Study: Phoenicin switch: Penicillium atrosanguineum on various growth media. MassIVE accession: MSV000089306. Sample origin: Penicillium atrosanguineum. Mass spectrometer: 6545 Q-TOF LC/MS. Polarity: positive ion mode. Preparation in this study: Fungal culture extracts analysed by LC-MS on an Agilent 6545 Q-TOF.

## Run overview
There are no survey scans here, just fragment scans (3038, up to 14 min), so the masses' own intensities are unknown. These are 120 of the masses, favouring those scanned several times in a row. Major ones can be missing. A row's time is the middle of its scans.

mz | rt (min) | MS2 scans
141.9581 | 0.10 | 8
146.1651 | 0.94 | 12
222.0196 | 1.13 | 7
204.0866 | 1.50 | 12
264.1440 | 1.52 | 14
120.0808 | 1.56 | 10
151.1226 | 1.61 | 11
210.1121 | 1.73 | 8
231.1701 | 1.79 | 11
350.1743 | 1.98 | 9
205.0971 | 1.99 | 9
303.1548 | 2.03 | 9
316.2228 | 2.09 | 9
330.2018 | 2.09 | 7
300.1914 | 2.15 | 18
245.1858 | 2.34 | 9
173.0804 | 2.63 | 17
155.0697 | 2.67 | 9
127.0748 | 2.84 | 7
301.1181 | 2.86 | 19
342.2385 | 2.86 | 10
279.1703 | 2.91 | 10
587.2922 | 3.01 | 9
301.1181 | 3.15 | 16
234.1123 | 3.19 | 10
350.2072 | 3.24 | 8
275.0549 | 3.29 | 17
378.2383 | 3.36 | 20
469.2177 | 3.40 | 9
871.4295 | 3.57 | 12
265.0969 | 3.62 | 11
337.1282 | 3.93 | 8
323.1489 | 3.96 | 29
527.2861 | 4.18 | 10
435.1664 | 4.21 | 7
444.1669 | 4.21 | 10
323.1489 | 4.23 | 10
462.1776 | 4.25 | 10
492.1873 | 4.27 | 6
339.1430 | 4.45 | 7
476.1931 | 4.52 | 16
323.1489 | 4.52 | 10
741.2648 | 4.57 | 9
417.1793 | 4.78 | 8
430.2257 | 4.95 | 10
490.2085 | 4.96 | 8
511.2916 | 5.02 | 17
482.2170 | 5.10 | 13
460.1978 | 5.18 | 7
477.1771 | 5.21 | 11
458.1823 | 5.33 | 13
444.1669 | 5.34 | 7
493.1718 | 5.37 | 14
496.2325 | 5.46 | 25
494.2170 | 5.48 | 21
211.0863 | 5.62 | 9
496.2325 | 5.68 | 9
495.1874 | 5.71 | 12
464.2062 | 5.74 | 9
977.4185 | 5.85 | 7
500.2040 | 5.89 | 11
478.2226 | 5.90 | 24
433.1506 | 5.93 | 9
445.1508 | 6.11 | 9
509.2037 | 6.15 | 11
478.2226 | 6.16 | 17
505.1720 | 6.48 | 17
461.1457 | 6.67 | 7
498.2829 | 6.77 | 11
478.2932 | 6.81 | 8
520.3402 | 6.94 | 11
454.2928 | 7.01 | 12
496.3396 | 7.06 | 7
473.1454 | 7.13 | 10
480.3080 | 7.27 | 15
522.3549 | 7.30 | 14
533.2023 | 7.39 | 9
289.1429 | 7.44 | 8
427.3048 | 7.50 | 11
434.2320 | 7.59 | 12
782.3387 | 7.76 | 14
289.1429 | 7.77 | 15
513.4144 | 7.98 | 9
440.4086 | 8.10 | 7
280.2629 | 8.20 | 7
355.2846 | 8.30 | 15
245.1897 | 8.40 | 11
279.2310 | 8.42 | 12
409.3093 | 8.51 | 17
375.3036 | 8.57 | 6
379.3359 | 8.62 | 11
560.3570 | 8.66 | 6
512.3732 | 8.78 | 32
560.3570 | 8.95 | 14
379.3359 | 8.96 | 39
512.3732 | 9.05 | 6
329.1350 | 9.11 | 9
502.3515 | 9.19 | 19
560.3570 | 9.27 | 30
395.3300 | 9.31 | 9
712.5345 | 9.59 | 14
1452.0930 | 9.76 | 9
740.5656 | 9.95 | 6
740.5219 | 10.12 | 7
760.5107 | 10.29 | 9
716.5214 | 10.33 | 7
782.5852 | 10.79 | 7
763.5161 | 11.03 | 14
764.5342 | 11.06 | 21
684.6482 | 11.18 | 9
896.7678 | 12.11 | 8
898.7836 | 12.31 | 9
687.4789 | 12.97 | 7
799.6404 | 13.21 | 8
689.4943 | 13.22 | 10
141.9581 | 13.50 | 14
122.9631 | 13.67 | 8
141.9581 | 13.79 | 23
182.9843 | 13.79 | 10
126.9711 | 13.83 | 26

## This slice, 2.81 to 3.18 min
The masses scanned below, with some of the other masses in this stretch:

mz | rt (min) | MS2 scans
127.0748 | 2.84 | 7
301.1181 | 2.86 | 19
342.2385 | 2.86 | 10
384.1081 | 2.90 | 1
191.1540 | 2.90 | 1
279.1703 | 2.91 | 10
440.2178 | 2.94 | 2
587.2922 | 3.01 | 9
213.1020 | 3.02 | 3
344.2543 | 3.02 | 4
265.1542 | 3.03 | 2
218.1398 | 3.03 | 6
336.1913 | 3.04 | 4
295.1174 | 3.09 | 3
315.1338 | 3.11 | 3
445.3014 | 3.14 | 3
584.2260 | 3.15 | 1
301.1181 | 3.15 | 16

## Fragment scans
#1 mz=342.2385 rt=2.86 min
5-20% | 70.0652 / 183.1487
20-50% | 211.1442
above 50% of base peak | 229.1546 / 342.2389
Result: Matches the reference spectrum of diprotin A. Formula C17H31N3O4, ion [M+H]+, structure O=C(C(N)C(C)CC)N1CCCC1C(=O)NC(C(=O)O)C(C)CC. Stereochemistry is not determined.
Fragment ions:
70.0652 C4H8N+
183.1487 C10H19N2O+
211.1442 C11H19N2O2+
229.1546 C11H21N2O3+
342.2389 C17H32N3O4+ precursor

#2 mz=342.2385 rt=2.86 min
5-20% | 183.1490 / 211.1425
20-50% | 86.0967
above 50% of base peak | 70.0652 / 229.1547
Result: C17H31N3O4, seen as [M+H]+. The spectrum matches diprotin A, CCC(C)C(N)C(=O)N1CCCC1C(=O)NC(C(=O)O)C(C)CC (MSI level 2). Isomers are not excluded.
Fragment ions:
70.0652 C4H8N+
86.0967 C5H12N+
183.1490 C10H19N2O+
229.1547 C11H21N2O3+

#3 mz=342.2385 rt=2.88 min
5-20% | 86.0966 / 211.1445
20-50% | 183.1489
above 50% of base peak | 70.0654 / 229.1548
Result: [M+H]+ of diprotin A (C17H31N3O4); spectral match. CCC(C)C(N)C(=O)N1CCCC1C(=O)NC(C(=O)O)C(C)CC Regioisomers cannot be ruled out by MS2.
Fragment ions:
70.0654 C4H8N+
86.0966 C5H12N+
183.1489 C10H19N2O+
211.1445 C11H19N2O2+
229.1548 C11H21N2O3+

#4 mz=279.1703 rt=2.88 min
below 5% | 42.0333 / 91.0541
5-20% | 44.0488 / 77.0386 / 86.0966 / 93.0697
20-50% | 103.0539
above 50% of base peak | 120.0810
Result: [M+H]+ of C15H22N2O3. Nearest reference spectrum H-Leu-Phe-OH, CC(C)CC(N)C(=O)NC(Cc1ccccc1)C(=O)O; the fit is partial, so an isomer is as likely. The spectrum does not separate it from Phenylalanylisoleucine (CCC(C)C(NC(=O)C(N)Cc1ccccc1)C(=O)O).
Fragment ions:
42.0333 C2H4N+
44.0488 C2H6N+
77.0386 C6H5+
86.0966 C5H12N+
91.0541 C7H7+
93.0697 C7H9+
103.0539 C8H7+
120.0810 C8H10N+

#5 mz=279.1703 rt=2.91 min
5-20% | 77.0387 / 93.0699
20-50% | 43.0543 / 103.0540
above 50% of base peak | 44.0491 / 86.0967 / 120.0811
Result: Level 2: H-Leu-Phe-OH | C15H22N2O3 | [M+H]+ | CC(C)CC(N)C(=O)NC(Cc1ccccc1)C(=O)O Regioisomers cannot be ruled out by MS2.
Fragment ions:
43.0543 C3H7+
44.0491 C2H6N+
86.0967 C5H12N+
103.0540 C8H7+
120.0811 C8H10N+

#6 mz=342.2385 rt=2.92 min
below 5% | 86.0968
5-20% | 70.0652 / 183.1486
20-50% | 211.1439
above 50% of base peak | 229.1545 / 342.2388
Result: Putatively diprotin A (C17H31N3O4, [M+H]+): CCC(C)C(N)C(=O)N1CCCC1C(=O)NC(C(=O)O)C(C)CC No standard was run, so an isomer is possible.
Fragment ions:
70.0652 C4H8N+
86.0968 C5H12N+
183.1486 C10H19N2O+
211.1439 C11H19N2O2+
229.1545 C11H21N2O3+
342.2388 C17H32N3O4+ precursor

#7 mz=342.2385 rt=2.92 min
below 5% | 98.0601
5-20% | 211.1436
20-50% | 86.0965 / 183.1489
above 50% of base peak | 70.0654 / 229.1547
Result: [M+H]+ of diprotin A (C17H31N3O4); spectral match. CCC(C)C(N)C(=O)N1CCCC1C(=O)NC(C(=O)O)C(C)CC Regioisomers cannot be ruled out by MS2.
Fragment ions:
70.0654 C4H8N+
86.0965 C5H12N+
98.0601 C5H8NO+
183.1489 C10H19N2O+
211.1436 C11H19N2O2+
229.1547 C11H21N2O3+

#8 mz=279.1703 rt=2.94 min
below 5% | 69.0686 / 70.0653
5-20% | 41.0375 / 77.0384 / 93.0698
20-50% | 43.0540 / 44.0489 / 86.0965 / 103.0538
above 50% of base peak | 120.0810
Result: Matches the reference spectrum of H-Leu-Phe-OH. Formula C15H22N2O3, ion [M+H]+, structure CC(C)CC(N)C(=O)NC(Cc1ccccc1)C(=O)O. A positional isomer or stereoisomer could give the same spectrum.
Fragment ions:
43.0540 C3H7+
44.0489 C2H6N+
86.0965 C5H12N+
103.0538 C8H7+
120.0810 C8H10N+

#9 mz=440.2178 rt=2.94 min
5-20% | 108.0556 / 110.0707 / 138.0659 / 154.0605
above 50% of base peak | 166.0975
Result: Formula only (level 4): C24H29N3O5, [M+H]+.
Fragment ions:
108.0556 C5H6N3+
110.0707 C5H8N3+
138.0659 C6H8N3O+
154.0605 C6H8N3O2+
166.0975 C8H12N3O+

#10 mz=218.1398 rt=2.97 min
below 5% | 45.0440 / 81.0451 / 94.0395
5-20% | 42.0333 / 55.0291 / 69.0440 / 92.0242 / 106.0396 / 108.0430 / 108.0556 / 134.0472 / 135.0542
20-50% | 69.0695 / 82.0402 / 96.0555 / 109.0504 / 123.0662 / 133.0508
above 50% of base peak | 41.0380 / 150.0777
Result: Likely formula C11H15N5 ([M+H]+, ion C11H16N5+). Estimated probability 0.98.
Fragment ions:
41.0380 C3H5+
42.0333 C2H4N+
55.0291 C2H3N2+
69.0440 C3H5N2+
69.0695 C5H9+
81.0451 C4H5N2+
82.0402 C3H4N3+
92.0242 C4H2N3+
94.0395 C4H4N3+
96.0555 C4H6N3+
106.0396 C5H4N3+
108.0430 C4H4N4+•
108.0556 C5H6N3+
109.0504 C4H5N4+
123.0662 C5H7N4+ loss of C6H9N
133.0508 C6H5N4+ loss of C5H11N
150.0777 C6H8N5+ loss of C5H8

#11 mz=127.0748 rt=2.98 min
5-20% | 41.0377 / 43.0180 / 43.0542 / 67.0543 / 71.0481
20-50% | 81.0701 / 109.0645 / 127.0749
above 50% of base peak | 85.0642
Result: Likely formula C7H10O2 ([M+H]+, ion C7H11O2+). Estimated probability 0.93.
Fragment ions:
41.0377 C3H5+ loss of C4H6O2
43.0180 C2H3O+ loss of C5H8O
43.0542 C3H7+ loss of C4H4O2
67.0543 C5H7+ loss of C2H4O2
81.0701 C6H9+ loss of CH2O2
85.0642 C5H9O+ loss of C2H2O
109.0645 C7H9O+ loss of H2O
127.0749 C7H11O2+ precursor

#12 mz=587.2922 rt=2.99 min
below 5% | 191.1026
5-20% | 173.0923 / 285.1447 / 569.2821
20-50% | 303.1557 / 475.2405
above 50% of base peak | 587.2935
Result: Likely formula C26H42N4O11 ([M+H]+, ion C26H43N4O11+). Estimated probability 0.95.
Fragment ions:
173.0923 C7H13N2O3+
191.1026 C7H15N2O4+
285.1447 C13H21N2O5+
303.1557 C13H23N2O6+
475.2405 C20H35N4O9+
569.2821 C26H41N4O10+ loss of H2O
587.2935 C26H43N4O11+ precursor
Chance of each structure for C26H42N4O11 [M+H]+:
CC(=O)NC(CCCN(O)C(=O)C=C(C)CCOC(=O)C(CCCN(O)C(=O)C=C(C)CCO)NC(C)=O)C(=O)O (in silico): 0.21
something else: 0.79

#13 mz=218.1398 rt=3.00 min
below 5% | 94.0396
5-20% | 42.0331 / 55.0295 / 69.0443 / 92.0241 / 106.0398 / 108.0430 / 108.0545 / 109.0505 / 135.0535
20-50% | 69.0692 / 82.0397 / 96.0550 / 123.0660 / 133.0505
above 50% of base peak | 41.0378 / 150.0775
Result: Likely formula C11H15N5 ([M+H]+, ion C11H16N5+). Estimated probability 0.98. Likely class: Imidazopyrimidines.
Fragment ions:
41.0378 C3H5+
42.0331 C2H4N+
55.0295 C2H3N2+
69.0443 C3H5N2+
69.0692 C5H9+
82.0397 C3H4N3+
92.0241 C4H2N3+
94.0396 C4H4N3+
96.0550 C4H6N3+
106.0398 C5H4N3+
108.0430 C4H4N4+•
109.0505 C4H5N4+
123.0660 C5H7N4+ loss of C6H9N
133.0505 C6H5N4+ loss of C5H11N
150.0775 C6H8N5+ loss of C5H8

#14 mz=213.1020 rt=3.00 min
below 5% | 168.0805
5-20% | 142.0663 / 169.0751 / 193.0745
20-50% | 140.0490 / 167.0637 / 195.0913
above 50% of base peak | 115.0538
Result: Likely formula C13H12N2O ([M+H]+, ion C13H13N2O+). Estimated probability 0.98.
Fragment ions:
115.0538 C9H7+ loss of C4H6N2O
140.0490 C10H6N+ loss of C3H7NO
168.0805 C12H10N+ loss of CH3NO
169.0751 C11H9N2+ loss of C2H4O
195.0913 C13H11N2+ loss of H2O
Chance of each structure for C13H12N2O [M+H]+:
Cordysinin C, CC(O)c1nccc2c1[nH]c1ccccc12: 0.49
2-(9H-beta-Carbolin-1-yl)ethanol, OCCc1nccc2c1[nH]c1ccccc12: 0.07
2-(1H-perimidin-2-yl)ethanol, OCCC1=Nc2cccc3cccc(c23)N1: 0.06
1-(1H-perimidin-2-yl)ethanol, CC(O)C1=Nc2cccc3cccc(c23)N1: 0.05
something else: 0.33

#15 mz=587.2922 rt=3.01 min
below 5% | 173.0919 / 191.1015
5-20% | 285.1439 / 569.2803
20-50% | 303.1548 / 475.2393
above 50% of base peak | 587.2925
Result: Likely formula C26H42N4O11 ([M+H]+, ion C26H43N4O11+). Estimated probability 0.95.
Fragment ions:
173.0919 C7H13N2O3+
191.1015 C7H15N2O4+
285.1439 C13H21N2O5+
303.1548 C13H23N2O6+
475.2393 C20H35N4O9+
569.2803 C26H41N4O10+ loss of H2O
587.2925 C26H43N4O11+ precursor
Chance of each structure for C26H42N4O11 [M+H]+:
CC(=O)NC(CCCN(O)C(=O)C=C(C)CCOC(=O)C(CCCN(O)C(=O)C=C(C)CCO)NC(C)=O)C(=O)O (in silico): 0.21
something else: 0.79

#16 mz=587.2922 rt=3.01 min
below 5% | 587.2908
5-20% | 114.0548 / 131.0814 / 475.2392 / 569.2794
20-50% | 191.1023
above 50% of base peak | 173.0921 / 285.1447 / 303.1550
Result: Likely formula C26H42N4O11 ([M+H]+, ion C26H43N4O11+). Estimated probability 0.96.
Fragment ions:
114.0548 C5H8NO2+
131.0814 C5H11N2O2+
173.0921 C7H13N2O3+
191.1023 C7H15N2O4+
285.1447 C13H21N2O5+
303.1550 C13H23N2O6+
475.2392 C20H35N4O9+
587.2908 C26H43N4O11+ precursor
Chance of each structure for C26H42N4O11 [M+H]+:
CC(=O)NC(CCCN(O)C(=O)C=C(C)CCOC(=O)C(CCCN(O)C(=O)C=C(C)CCO)NC(C)=O)C(=O)O (in silico): 0.22
something else: 0.78

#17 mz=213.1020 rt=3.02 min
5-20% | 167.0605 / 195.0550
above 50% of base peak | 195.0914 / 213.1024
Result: Likely formula C13H12N2O ([M+H]+, ion C13H13N2O+). Estimated probability 0.91.
Fragment ions:
167.0605 C11H7N2+ loss of C2H6O
195.0914 C13H11N2+ loss of H2O
213.1024 C13H13N2O+ precursor
Chance of each structure for C13H12N2O [M+H]+:
Cordysinin C, CC(O)c1nccc2c1[nH]c1ccccc12: 0.12
2-(9H-beta-Carbolin-1-yl)ethanol, OCCc1nccc2c1[nH]c1ccccc12: 0.05
something else: 0.83

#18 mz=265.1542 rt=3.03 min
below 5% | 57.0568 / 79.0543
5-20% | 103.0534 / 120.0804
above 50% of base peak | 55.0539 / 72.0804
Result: [M+H]+ of Valylphenylalanine (C14H20N2O3); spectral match. CC(C)C(N)C(=O)NC(Cc1ccccc1)C(=O)O.
Fragment ions:
55.0539 C4H7+
72.0804 C4H10N+ valine immonium
103.0534 C8H7+
120.0804 C8H10N+ phenylalanine immonium

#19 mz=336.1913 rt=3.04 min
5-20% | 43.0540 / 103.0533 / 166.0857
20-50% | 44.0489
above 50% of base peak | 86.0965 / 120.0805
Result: Likely formula C17H25N3O4 ([M+H]+, ion C17H26N3O4+). Estimated probability 0.98.
Fragment ions:
43.0540 C3H7+
44.0489 C2H6N+
86.0965 C5H12N+
103.0533 C8H7+
120.0805 C8H10N+
166.0857 C9H12NO2+
Chance of each structure for C17H25N3O4 [M+H]+:
Leu-Gly-Phe, CC(C)CC(N)C(=O)NCC(=O)NC(Cc1ccccc1)C(=O)O: 0.24
Gly-Leu-Phe, CC(C)CC(NC(=O)CN)C(=O)NC(Cc1ccccc1)C(=O)O: 0.05
something else: 0.71

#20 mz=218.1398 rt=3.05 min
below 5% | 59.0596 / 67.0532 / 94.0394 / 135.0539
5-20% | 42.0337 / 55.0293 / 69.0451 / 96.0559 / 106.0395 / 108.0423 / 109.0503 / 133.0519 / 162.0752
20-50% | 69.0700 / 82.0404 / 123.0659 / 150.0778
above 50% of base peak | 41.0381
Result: Likely formula C11H15N5 ([M+H]+, ion C11H16N5+). Estimated probability 0.97.
Fragment ions:
41.0381 C3H5+
42.0337 C2H4N+
55.0293 C2H3N2+
59.0596 C2H7N2+
67.0532 C5H7+
69.0451 C3H5N2+
69.0700 C5H9+
82.0404 C3H4N3+
94.0394 C4H4N3+
96.0559 C4H6N3+
106.0395 C5H4N3+
108.0423 C4H4N4+•
109.0503 C4H5N4+
123.0659 C5H7N4+ loss of C6H9N
150.0778 C6H8N5+ loss of C5H8

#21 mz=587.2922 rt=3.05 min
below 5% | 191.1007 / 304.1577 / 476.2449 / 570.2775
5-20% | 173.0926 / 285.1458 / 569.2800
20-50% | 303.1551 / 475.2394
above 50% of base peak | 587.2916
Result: Likely formula C26H42N4O11 ([M+H]+, ion C26H43N4O11+). Estimated probability 0.94.
Fragment ions:
173.0926 C7H13N2O3+
303.1551 C13H23N2O6+
475.2394 C20H35N4O9+
569.2800 C26H41N4O10+ loss of H2O
587.2916 C26H43N4O11+ precursor
Chance of each structure for C26H42N4O11 [M+H]+:
CC(=O)NC(CCCN(O)C(=O)C=C(C)CCOC(=O)C(CCCN(O)C(=O)C=C(C)CCO)NC(C)=O)C(=O)O (in silico): 0.21
something else: 0.79

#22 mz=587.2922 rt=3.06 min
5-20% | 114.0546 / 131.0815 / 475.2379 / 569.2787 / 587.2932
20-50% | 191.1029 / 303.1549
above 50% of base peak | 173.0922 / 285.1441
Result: Likely formula C26H42N4O11 ([M+H]+, ion C26H43N4O11+). Estimated probability 0.96.
Fragment ions:
114.0546 C5H8NO2+
131.0815 C5H11N2O2+
173.0922 C7H13N2O3+
191.1029 C7H15N2O4+
285.1441 C13H21N2O5+
303.1549 C13H23N2O6+
587.2932 C26H43N4O11+ precursor
Chance of each structure for C26H42N4O11 [M+H]+:
CC(=O)NC(CCCN(O)C(=O)C=C(C)CCOC(=O)C(CCCN(O)C(=O)C=C(C)CCO)NC(C)=O)C(=O)O (in silico): 0.22
something else: 0.78

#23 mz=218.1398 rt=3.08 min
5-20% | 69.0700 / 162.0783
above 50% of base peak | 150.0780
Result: Likely formula C11H15N5 ([M+H]+, ion C11H16N5+). Estimated probability 0.98.
Fragment ions:
69.0700 C5H9+
150.0780 C6H8N5+ loss of C5H8
162.0783 C7H8N5+ loss of C4H8
Chance of each structure for C11H15N5 [M+H]+:
9-methyl-N-(3-methylbut-2-enyl)purin-6-amine, CC(C)=CCNc1ncnc2c1ncn2C: 0.38
CC(C)=CCNc1ncnc2c1cnn2C: 0.17
N-methyl-N-(3-methylbut-2-enyl)-7H-purin-6-amine, CC(C)=CCN(C)c1ncnc2nc[nH]c12: 0.04
7-methyl-N-(3-methylbut-2-enyl)purin-6-amine, CC(C)=CCNc1ncnc2ncn(C)c12: 0.03
something else: 0.38

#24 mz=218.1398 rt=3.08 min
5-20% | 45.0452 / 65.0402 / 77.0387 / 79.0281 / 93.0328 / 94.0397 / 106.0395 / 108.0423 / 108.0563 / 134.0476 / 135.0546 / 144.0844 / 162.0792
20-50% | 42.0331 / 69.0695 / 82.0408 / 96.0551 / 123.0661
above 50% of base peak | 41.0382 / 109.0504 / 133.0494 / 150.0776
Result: Likely formula C11H15N5 ([M+H]+, ion C11H16N5+). Estimated probability 0.96.
Fragment ions:
41.0382 C3H5+
42.0331 C2H4N+
69.0695 C5H9+
77.0387 C6H5+
79.0281 C4H3N2+
82.0408 C3H4N3+
94.0397 C4H4N3+
96.0551 C4H6N3+
106.0395 C5H4N3+
108.0423 C4H4N4+•
108.0563 C5H6N3+
109.0504 C4H5N4+
123.0661 C5H7N4+ loss of C6H9N
150.0776 C6H8N5+ loss of C5H8

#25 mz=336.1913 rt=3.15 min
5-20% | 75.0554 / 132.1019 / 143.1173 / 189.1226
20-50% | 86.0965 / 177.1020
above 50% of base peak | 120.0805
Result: Tentatively Gly-Leu-Phe, CC(C)CC(NC(=O)CN)C(=O)NC(Cc1ccccc1)C(=O)O or a related isomer (C17H25N3O4, [M+H]+). Estimated probability 0.51.
Fragment ions:
75.0554 C2H7N2O+
86.0965 C5H12N+
120.0805 C8H10N+
132.1019 C6H14NO2+
143.1173 C7H15N2O+
177.1020 C10H13N2O+
189.1226 C8H17N2O3+
Chance of each structure for C17H25N3O4 [M+H]+:
Gly-Leu-Phe, CC(C)CC(NC(=O)CN)C(=O)NC(Cc1ccccc1)C(=O)O: 0.29
Gly-Phe-Leu, CC(C)CC(NC(=O)C(Cc1ccccc1)NC(=O)CN)C(=O)O: 0.05
Gly-Phe-Ile, CCC(C)C(NC(=O)C(Cc1ccccc1)NC(=O)CN)C(=O)O: 0.05
Gly-Ile-Phe, CCC(C)C(NC(=O)CN)C(=O)NC(Cc1ccccc1)C(=O)O: 0.05
something else: 0.56

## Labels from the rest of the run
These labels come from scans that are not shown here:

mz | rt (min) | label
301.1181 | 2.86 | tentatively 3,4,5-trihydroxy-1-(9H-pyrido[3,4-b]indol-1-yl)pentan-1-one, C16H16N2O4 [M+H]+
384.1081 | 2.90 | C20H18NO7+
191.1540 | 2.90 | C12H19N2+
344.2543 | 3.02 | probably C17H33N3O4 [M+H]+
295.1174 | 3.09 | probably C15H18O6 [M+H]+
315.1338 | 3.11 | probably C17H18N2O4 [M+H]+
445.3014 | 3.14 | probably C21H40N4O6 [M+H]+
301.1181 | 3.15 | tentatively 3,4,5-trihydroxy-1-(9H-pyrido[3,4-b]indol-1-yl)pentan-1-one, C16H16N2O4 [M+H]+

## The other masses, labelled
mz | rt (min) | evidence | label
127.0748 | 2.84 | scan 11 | probably C7H10O2 [M+H]+
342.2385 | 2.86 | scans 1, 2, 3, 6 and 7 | putatively diprotin A or an isomer, C17H31N3O4 [M+H]+
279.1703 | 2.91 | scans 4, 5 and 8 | putatively H-Leu-Phe-OH or an isomer, C15H22N2O3 [M+H]+
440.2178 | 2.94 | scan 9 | probably C24H29N3O5 [M+H]+
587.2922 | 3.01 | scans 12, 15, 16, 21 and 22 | probably C26H42N4O11 [M+H]+
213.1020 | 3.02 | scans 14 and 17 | probably C13H12N2O [M+H]+
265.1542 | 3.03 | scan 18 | putatively Valylphenylalanine, C14H20N2O3 [M+H]+
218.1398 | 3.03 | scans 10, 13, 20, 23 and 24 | probably C11H15N5 [M+H]+
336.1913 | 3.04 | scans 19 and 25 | tentatively Gly-Leu-Phe or an isomer, C17H25N3O4 [M+H]+
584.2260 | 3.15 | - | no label